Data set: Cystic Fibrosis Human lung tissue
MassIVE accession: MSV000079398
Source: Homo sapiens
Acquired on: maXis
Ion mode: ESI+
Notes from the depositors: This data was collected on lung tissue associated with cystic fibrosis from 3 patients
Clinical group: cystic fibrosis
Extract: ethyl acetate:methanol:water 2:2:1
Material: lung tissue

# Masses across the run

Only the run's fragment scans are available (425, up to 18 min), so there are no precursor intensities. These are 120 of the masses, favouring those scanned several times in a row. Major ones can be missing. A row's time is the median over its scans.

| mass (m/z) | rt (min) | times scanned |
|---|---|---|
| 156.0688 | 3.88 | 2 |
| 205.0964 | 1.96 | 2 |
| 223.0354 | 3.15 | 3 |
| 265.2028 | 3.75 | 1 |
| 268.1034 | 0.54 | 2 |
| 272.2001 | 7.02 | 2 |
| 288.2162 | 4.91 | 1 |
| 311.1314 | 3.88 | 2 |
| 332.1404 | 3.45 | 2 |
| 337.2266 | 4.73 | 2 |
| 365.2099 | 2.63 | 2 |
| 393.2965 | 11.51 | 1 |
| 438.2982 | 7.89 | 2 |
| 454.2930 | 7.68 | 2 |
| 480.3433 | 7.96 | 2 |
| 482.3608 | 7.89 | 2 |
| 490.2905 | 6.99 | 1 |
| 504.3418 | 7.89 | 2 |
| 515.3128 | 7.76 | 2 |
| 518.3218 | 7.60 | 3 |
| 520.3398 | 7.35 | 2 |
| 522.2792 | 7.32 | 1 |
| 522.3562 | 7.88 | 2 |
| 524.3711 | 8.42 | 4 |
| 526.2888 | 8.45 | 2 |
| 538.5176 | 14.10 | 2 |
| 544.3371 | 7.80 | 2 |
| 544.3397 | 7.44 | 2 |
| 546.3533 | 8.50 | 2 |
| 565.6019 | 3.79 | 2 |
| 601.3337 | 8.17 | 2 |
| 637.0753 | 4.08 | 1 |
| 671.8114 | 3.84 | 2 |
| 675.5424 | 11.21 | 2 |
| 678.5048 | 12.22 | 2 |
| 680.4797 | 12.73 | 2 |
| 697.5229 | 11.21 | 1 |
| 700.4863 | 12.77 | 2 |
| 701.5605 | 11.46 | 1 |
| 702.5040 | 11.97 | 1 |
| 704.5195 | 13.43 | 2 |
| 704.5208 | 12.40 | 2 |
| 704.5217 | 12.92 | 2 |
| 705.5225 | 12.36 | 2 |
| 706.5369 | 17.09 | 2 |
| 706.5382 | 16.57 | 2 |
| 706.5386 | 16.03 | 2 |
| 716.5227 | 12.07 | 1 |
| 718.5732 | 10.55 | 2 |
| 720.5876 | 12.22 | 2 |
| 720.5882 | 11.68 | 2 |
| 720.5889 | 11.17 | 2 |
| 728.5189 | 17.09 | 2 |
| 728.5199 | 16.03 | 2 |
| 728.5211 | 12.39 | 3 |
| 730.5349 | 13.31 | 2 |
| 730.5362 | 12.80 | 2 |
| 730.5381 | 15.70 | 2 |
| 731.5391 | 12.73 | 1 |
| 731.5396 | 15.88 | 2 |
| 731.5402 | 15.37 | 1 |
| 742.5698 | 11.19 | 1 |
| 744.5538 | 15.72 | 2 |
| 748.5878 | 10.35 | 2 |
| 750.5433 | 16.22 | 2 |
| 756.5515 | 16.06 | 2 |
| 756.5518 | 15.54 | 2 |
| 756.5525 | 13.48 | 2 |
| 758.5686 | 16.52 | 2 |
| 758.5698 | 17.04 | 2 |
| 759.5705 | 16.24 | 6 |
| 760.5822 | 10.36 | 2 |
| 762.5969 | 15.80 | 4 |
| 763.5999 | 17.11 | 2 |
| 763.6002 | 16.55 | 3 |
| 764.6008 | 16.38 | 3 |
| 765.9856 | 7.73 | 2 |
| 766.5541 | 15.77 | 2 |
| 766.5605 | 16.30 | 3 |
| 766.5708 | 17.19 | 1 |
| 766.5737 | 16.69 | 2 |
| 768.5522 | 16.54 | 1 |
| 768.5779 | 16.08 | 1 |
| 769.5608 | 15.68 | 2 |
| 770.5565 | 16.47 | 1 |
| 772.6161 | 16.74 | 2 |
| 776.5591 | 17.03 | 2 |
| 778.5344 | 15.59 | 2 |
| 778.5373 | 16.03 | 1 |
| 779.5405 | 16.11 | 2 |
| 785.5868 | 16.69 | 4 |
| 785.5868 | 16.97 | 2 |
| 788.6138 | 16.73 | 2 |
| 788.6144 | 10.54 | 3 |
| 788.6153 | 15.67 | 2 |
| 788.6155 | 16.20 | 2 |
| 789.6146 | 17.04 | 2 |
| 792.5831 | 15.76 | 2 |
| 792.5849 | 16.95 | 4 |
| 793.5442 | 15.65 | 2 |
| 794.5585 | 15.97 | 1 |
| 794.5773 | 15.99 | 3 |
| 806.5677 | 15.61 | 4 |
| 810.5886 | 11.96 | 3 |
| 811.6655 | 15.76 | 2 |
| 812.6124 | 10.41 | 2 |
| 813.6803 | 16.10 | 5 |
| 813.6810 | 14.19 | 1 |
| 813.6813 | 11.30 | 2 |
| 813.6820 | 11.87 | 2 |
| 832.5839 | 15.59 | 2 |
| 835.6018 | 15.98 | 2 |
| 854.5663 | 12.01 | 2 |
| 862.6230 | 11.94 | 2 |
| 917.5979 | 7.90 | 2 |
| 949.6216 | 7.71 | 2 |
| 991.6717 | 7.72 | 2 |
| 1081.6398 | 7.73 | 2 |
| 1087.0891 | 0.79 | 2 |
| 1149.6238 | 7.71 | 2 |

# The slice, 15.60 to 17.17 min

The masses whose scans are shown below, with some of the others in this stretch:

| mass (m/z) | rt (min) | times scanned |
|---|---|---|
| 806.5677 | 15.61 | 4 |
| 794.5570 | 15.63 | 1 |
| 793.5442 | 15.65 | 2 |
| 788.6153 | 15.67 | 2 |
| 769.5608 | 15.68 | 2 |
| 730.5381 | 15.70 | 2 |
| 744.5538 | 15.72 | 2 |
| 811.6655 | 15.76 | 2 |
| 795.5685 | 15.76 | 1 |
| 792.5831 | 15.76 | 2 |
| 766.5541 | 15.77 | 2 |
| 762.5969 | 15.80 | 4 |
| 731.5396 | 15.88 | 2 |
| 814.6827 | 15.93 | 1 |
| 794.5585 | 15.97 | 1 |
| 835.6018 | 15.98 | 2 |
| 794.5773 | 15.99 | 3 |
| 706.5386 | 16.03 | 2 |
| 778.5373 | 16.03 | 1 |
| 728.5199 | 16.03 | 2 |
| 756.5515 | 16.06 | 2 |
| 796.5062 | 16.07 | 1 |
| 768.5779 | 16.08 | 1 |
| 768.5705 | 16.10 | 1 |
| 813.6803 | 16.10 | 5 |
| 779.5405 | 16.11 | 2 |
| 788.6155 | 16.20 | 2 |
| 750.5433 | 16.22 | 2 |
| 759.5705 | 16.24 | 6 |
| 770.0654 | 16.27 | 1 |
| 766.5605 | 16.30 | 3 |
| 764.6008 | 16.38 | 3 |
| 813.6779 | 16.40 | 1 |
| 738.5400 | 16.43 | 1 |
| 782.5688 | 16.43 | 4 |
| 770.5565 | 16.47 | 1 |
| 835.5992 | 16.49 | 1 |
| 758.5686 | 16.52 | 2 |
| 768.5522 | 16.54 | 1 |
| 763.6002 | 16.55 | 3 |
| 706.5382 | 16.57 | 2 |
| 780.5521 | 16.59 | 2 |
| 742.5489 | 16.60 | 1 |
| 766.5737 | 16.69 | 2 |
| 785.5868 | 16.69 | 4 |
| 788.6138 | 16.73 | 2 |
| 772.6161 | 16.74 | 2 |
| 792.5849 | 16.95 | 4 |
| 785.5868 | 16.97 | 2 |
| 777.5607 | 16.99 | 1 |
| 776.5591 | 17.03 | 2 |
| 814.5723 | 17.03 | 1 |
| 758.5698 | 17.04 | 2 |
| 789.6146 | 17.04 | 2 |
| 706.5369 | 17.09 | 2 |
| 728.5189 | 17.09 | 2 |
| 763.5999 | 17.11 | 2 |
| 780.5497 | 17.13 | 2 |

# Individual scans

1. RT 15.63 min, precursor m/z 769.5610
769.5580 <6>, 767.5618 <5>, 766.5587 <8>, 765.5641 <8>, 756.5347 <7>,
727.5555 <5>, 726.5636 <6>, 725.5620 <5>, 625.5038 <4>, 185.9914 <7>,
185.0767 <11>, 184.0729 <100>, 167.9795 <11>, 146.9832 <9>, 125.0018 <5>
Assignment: Ion formula probably C43H79NO8P+.

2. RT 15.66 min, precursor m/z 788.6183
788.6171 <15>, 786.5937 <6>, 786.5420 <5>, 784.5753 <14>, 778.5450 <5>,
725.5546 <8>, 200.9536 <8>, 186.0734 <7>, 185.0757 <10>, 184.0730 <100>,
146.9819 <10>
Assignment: Ion formula probably C44H87NO8P+. A better scan would help confirm this. Estimated probability 0.73.

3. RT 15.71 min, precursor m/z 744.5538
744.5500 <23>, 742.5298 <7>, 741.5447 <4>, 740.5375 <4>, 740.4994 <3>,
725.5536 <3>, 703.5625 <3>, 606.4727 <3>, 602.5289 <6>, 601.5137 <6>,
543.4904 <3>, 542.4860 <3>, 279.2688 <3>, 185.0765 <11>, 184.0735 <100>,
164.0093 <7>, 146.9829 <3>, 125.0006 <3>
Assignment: Ion formula probably C41H79NO8P+.
Peaks:
- m/z 744.5500 C41H79NO8P+ precursor
- m/z 164.0093 C4H7NO4P+

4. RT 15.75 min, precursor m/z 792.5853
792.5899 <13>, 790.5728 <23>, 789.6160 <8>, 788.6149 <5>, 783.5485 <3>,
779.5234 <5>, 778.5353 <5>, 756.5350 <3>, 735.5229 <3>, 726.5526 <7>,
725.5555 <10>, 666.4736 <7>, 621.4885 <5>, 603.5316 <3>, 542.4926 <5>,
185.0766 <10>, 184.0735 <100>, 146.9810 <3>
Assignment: Tentatively the lipid PC O-38:6 (C46H82NO7P, [M+H]+). A better scan would help confirm this. Estimated probability 0.69.
Peaks:
- m/z 792.5899 C46H83NO7P+ precursor
- m/z 726.5526 C45H77NO4P+
- m/z 621.4885 C34H70O7P+
- m/z 542.4926 C36H64NO2+

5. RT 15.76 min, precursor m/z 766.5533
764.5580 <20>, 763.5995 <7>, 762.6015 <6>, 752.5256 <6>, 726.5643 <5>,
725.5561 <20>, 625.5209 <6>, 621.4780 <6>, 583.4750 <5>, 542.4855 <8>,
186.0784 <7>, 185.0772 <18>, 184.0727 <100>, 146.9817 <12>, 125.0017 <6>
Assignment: Ion formula probably C40H81NO10P+. A better scan would help confirm this. Estimated probability 0.70.
Peaks:
- m/z 625.5209 C34H74O7P+
- m/z 583.4750 C38H63O4+

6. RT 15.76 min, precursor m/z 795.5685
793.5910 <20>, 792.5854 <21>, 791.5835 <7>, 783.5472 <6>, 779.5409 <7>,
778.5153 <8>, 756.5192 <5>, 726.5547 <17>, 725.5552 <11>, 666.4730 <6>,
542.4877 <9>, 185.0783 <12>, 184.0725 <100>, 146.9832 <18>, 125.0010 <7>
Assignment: Ion formula probably C45H81NO8P+.

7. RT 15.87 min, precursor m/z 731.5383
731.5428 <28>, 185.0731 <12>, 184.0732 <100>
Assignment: Ion formula probably C39H76N2O8P+.

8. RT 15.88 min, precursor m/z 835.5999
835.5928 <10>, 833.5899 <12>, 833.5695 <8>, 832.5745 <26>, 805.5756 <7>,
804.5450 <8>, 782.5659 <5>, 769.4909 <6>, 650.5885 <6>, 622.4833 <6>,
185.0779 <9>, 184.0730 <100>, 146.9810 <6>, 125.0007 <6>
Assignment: Tentatively the lipid PC 40:6 (C48H84NO8P, [M+H]+). What was isolated is the M+1 isotope of that ion. Estimated probability 0.57.

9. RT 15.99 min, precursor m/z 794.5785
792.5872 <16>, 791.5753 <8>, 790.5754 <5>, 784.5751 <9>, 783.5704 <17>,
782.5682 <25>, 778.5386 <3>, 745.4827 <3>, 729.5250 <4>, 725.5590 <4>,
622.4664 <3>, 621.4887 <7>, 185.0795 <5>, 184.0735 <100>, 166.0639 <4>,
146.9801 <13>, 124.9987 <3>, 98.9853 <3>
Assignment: Tentatively the lipid PC 34:1;O2 (C42H82NO10P, [M+H]+). What was isolated is the M+2 isotope of that ion. Estimated probability 0.51.

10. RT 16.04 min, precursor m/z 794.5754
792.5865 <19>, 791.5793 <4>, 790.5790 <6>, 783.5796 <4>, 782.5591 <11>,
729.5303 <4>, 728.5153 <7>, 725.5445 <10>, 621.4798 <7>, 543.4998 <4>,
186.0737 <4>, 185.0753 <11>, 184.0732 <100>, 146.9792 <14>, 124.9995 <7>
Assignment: Ion C45H81NO8P+, likely [M+H]+ of C45H80NO8P; structure open. Estimated probability 0.81. Class: Glycerophospholipids. A better scan would help confirm this.
Peaks:
- m/z 728.5153 C40H75NO8P+
- m/z 725.5445 C42H78O7P+
- m/z 621.4798 C34H70O7P+

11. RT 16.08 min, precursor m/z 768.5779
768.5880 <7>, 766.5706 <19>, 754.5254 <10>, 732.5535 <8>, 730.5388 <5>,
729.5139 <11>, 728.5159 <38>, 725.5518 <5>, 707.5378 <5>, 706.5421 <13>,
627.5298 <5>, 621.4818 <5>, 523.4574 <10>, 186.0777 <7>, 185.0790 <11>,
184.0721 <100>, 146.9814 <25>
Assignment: Ion formula probably C44H81NO7P+. What was isolated is the M+2 isotope of that ion. Estimated probability 0.52.

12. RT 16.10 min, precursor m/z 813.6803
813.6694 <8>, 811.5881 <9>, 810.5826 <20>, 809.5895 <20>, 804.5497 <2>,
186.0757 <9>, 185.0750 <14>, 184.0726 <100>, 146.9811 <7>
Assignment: Ion C47H94N2O6P+, likely [M+H]+ of C47H93N2O6P; structure open. Estimated probability 0.89. Class: Sphingolipids.

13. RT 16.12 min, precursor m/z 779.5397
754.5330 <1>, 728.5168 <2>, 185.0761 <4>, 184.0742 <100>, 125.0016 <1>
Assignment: Probably PC 36:6, C44H76NO8P, as [M+H]+. What was isolated is the M+1 isotope of that ion. Estimated probability 0.73.

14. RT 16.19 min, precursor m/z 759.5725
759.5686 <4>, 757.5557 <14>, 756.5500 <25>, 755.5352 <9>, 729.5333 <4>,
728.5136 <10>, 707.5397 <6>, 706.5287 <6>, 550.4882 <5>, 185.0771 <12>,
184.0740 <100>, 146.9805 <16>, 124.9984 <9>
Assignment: Lipid PC 34:2 (C42H80NO8P, [M+H]+); chains and positions are not fixed. What was isolated is the M+1 isotope of that ion. Estimated probability 0.90.

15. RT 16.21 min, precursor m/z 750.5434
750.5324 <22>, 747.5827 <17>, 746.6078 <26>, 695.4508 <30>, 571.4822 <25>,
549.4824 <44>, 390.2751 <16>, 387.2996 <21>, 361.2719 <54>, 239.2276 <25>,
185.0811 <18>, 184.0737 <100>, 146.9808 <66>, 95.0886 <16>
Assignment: Ion C43H77NO7P+, likely [M+H-H2O]+ of C43H78NO8P; structure open. Estimated probability 0.73. Class: Glycerophospholipids.
Peaks:
- m/z 387.2996 C22H44O3P+
- m/z 361.2719 C23H37O3+

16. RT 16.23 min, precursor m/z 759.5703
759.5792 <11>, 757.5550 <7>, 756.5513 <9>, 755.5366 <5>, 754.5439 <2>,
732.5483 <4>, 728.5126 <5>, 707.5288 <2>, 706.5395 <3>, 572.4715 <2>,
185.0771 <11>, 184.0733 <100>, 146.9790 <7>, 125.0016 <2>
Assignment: Tentatively the lipid PC 34:2 (C42H80NO8P, [M+H]+). What was isolated is the M+1 isotope of that ion. Estimated probability 0.50.

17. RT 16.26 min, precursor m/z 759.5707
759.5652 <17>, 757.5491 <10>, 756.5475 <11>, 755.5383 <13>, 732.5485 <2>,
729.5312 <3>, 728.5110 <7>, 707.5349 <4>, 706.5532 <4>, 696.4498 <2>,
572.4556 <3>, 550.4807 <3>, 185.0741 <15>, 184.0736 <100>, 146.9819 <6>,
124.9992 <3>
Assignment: Probably PC 34:2, C42H80NO8P, as [M+H]+. What was isolated is the M+1 isotope of that ion. Estimated probability 0.90.

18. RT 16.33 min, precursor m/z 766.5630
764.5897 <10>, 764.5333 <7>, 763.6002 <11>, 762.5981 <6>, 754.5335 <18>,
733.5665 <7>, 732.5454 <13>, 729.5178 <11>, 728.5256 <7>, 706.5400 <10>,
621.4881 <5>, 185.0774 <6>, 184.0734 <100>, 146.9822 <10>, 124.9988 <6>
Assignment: Ion C40H81NO10P+, likely [M+H]+ of C40H80NO10P; structure open. Estimated probability 0.82. Class: Glycerophospholipids. A better scan would help confirm this.
Peaks:
- m/z 706.5400 C38H77NO8P+

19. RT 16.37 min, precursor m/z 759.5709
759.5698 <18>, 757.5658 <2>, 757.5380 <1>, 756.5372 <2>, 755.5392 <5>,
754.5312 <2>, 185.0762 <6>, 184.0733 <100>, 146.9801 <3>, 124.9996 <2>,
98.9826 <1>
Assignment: Probably PC 34:2, C42H80NO8P, as [M+H]+. What was isolated is the M+1 isotope of that ion. Estimated probability 0.89.

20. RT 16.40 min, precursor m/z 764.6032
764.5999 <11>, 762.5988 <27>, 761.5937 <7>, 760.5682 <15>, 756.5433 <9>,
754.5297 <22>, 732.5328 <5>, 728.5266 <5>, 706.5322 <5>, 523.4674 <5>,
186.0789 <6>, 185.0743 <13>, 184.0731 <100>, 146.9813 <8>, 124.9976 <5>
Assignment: Tentatively the lipid PC 34:0 (C42H84NO8P, [M+H]+). What was isolated is the M+2 isotope of that ion. Estimated probability 0.53.

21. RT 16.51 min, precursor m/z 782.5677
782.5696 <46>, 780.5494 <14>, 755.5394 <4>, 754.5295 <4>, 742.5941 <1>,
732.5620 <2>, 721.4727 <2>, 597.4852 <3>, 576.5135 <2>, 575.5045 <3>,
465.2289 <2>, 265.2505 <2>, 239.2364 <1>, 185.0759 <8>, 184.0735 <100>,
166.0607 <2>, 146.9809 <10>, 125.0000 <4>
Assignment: Ion formula probably C44H81NO8P+. Estimated probability 0.70. Class: Glycerophospholipids.

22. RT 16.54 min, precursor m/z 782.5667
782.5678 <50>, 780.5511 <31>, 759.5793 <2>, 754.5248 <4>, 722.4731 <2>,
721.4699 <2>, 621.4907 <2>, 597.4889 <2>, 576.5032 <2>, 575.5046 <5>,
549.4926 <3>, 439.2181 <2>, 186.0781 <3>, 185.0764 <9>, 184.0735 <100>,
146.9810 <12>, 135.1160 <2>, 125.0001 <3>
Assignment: Ion formula probably C44H81NO8P+. Estimated probability 0.70. Class: Glycerophospholipids.
Peaks:
- m/z 782.5678 C44H81NO8P+ precursor
- m/z 575.5046 C37H67O4+

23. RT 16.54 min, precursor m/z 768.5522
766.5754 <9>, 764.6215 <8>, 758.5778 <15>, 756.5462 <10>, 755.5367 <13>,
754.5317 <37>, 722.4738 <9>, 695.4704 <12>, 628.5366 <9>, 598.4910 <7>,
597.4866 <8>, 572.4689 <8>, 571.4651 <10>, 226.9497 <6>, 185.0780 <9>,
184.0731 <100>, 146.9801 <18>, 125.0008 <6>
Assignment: Ion formula probably C43H79NO8P+.
Peaks:
- m/z 754.5317 C42H77NO8P+
- m/z 628.5366 C37H75NO4P+
- m/z 598.4910 C35H69NO4P+
- m/z 572.4689 C36H62NO4+

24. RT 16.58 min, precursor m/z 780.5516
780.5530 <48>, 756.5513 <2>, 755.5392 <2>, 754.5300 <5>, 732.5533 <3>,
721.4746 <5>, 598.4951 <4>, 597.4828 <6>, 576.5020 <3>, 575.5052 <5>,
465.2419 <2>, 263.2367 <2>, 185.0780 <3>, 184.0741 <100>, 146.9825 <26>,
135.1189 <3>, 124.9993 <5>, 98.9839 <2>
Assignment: Ion formula probably C42H80NNaO8P+. Estimated probability 0.62. Class: Glycerophospholipids.
Peaks:
- m/z 780.5530 C42H80NNaO8P+ precursor
- m/z 721.4746 C39H71NaO8P+

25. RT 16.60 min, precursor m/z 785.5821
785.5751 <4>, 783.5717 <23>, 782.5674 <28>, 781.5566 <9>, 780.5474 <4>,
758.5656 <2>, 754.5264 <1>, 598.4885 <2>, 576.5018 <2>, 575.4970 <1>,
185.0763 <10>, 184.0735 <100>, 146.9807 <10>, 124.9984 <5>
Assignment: Ion formula probably C43H82N2O8P+. Another ion of the same compound would help confirm this. Estimated probability 0.57.

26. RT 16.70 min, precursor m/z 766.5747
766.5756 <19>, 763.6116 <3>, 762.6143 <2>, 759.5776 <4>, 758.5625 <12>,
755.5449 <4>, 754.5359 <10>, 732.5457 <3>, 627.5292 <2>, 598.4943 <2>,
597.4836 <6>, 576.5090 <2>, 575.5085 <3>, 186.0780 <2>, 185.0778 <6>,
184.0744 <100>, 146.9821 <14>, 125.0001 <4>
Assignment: Ion formula probably C44H81NO7P+. Estimated probability 0.87. Class: Glycerophospholipids.

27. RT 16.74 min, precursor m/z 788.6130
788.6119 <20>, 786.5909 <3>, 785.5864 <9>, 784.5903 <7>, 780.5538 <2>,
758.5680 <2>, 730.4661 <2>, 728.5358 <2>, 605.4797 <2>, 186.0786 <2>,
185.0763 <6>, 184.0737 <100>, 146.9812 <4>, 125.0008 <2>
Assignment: Ion C44H87NO8P+, likely [M+H]+ of C44H86NO8P; structure open. Estimated probability 0.91. Class: Glycerophospholipids. A better scan would help confirm this.

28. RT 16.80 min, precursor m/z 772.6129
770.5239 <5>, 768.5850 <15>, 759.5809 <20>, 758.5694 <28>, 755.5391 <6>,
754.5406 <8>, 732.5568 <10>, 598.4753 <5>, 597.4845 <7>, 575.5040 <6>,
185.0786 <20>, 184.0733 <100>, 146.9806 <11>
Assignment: Ion formula probably C44H87NO7P+.

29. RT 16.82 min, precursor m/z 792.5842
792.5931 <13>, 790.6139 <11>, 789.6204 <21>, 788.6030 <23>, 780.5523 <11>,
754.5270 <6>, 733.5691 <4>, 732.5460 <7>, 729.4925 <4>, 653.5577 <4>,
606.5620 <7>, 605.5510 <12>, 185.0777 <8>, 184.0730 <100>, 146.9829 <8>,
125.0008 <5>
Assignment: Ion C46H83NO7P+, likely [M+H]+ of C46H82NO7P; structure open. Estimated probability 0.85. Class: Glycerophospholipids.
Peaks:
- m/z 792.5931 C46H83NO7P+ precursor
- m/z 605.5510 C39H73O4+

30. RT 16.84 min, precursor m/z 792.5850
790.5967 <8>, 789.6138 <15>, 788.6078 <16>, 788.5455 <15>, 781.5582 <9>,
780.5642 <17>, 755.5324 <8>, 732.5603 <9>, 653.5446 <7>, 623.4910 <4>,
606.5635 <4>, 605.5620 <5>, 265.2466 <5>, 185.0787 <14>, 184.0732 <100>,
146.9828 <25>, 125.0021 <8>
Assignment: Ion C46H83NO7P+, likely [M+H]+ of C46H82NO7P; structure open. Estimated probability 0.82. Class: Glycerophospholipids.
Peaks:
- m/z 606.5635 C42H72NO+

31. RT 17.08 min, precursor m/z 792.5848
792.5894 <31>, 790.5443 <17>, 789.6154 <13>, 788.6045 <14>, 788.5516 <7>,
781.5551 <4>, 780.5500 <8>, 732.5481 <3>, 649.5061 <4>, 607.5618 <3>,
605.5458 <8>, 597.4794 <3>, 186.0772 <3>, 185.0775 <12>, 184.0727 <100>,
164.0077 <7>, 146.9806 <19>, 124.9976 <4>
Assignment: Probably PC O-38:6, C46H82NO7P, as [M+H]+. A better scan would help confirm this. Estimated probability 0.71.

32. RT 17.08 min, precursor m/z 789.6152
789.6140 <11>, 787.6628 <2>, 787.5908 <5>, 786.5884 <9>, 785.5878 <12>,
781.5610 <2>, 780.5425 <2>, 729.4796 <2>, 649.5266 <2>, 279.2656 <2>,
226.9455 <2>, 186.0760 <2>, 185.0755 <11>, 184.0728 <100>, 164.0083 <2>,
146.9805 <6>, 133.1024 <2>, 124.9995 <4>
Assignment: Tentatively the lipid PC 36:1 (C44H86NO8P, [M+H]+). What was isolated is the M+1 isotope of that ion. Estimated probability 0.54.

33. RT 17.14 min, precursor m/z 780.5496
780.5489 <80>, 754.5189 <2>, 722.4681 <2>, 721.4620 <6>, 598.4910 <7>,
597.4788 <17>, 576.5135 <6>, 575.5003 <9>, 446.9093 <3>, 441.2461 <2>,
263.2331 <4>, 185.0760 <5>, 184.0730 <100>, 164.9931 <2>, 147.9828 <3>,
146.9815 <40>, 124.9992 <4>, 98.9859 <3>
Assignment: Ion formula probably C42H80NNaO8P+. Estimated probability 0.62. Class: Glycerophospholipids.
Peaks:
- m/z 780.5489 C42H80NNaO8P+ precursor
- m/z 263.2331 C16H32NaO+

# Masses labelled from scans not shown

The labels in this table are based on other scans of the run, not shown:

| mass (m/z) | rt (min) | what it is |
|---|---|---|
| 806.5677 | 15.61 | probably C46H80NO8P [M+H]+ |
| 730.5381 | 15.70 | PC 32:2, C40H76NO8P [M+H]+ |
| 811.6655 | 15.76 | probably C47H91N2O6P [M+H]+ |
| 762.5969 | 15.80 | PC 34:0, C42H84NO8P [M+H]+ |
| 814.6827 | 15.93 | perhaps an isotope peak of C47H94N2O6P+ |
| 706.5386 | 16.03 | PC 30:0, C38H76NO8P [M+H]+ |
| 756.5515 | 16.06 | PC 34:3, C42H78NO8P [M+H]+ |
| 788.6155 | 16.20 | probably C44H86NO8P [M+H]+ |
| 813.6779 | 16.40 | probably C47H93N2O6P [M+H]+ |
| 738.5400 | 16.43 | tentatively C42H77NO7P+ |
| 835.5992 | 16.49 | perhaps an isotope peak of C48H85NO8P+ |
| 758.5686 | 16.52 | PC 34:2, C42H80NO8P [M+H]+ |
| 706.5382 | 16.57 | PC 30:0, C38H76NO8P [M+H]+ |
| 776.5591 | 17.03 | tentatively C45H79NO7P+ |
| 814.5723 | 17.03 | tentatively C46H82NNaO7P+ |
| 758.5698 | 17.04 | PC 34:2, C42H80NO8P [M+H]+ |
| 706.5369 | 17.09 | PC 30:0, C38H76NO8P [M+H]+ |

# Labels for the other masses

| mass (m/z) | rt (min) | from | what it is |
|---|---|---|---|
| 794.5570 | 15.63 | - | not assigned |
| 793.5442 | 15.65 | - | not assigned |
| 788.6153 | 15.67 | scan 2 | tentatively C44H87NO8P+ |
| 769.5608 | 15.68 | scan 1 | perhaps an isotope peak of C43H79NO8P+ |
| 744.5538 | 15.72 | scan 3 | tentatively C41H79NO8P+ |
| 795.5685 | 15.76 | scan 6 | perhaps an isotope peak of C45H81NO8P+ |
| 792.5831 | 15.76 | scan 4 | tentatively PC O-38:6, C46H82NO7P [M+H]+ |
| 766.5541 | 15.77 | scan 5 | tentatively C40H81NO10P+ |
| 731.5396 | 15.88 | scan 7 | tentatively C39H76N2O8P+ |
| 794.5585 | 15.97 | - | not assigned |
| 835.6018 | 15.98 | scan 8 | perhaps an isotope peak of C48H85NO8P+ |
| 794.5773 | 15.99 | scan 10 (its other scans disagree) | probably C45H80NO8P [M+H]+ |
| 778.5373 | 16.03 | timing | probably [M+Na]+ of the molecule that gives 756.5515 (PC 34:3) |
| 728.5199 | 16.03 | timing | probably [M+Na]+ of the molecule that gives 706.5386 (PC 30:0) |
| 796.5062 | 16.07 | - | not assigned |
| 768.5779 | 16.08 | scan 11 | perhaps an isotope peak of C44H81NO7P+ |
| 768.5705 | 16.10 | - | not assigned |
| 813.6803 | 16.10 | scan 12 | probably C47H93N2O6P [M+H]+ |
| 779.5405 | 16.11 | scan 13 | perhaps an isotope peak of C44H77NO8P+ |
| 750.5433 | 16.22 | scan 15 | probably C43H78NO8P [M+H-H2O]+ |
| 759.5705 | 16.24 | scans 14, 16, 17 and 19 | perhaps an isotope peak of C42H81NO8P+ |
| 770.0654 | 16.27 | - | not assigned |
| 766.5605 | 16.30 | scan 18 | probably C40H80NO10P [M+H]+ |
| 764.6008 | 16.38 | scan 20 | perhaps an isotope peak of C42H85NO8P+ |
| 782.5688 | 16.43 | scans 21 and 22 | tentatively C44H81NO8P+ |
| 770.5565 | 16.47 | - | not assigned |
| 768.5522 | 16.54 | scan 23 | tentatively C43H79NO8P+ |
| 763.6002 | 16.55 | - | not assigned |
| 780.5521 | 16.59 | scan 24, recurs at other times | tentatively C42H80NNaO8P+ (perhaps background, or a peak's tail) |
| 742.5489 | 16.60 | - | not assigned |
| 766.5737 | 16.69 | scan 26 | tentatively C44H81NO7P+ |
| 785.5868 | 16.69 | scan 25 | tentatively C43H82N2O8P+ |
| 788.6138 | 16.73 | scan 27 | probably C44H86NO8P [M+H]+ |
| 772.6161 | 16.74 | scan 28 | tentatively C44H87NO7P+ |
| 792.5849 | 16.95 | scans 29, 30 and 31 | likely PC O-38:6, C46H82NO7P [M+H]+ |
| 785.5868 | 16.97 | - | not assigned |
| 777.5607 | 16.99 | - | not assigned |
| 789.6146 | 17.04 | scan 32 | perhaps an isotope peak of C44H87NO8P+ |
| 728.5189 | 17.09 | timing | probably [M+Na]+ of the molecule that gives 706.5369 (PC 30:0) |
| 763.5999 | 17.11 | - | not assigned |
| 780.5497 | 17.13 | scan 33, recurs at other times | tentatively C42H80NNaO8P+ (perhaps background, or a peak's tail) |

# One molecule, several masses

- At 16.03 min, 2 masses probably come from one molecule, PC 30:0 (C38H76NO8P): 706.5386 [M+H]+ and 728.5199 [M+Na]+.
- At 16.06 min, 2 masses probably come from one molecule, PC 34:3 (C42H78NO8P): 756.5515 [M+H]+ and 778.5373 [M+Na]+.
- At 17.09 min, 2 masses probably come from one molecule, PC 30:0 (C38H76NO8P): 706.5369 [M+H]+ and 728.5189 [M+Na]+.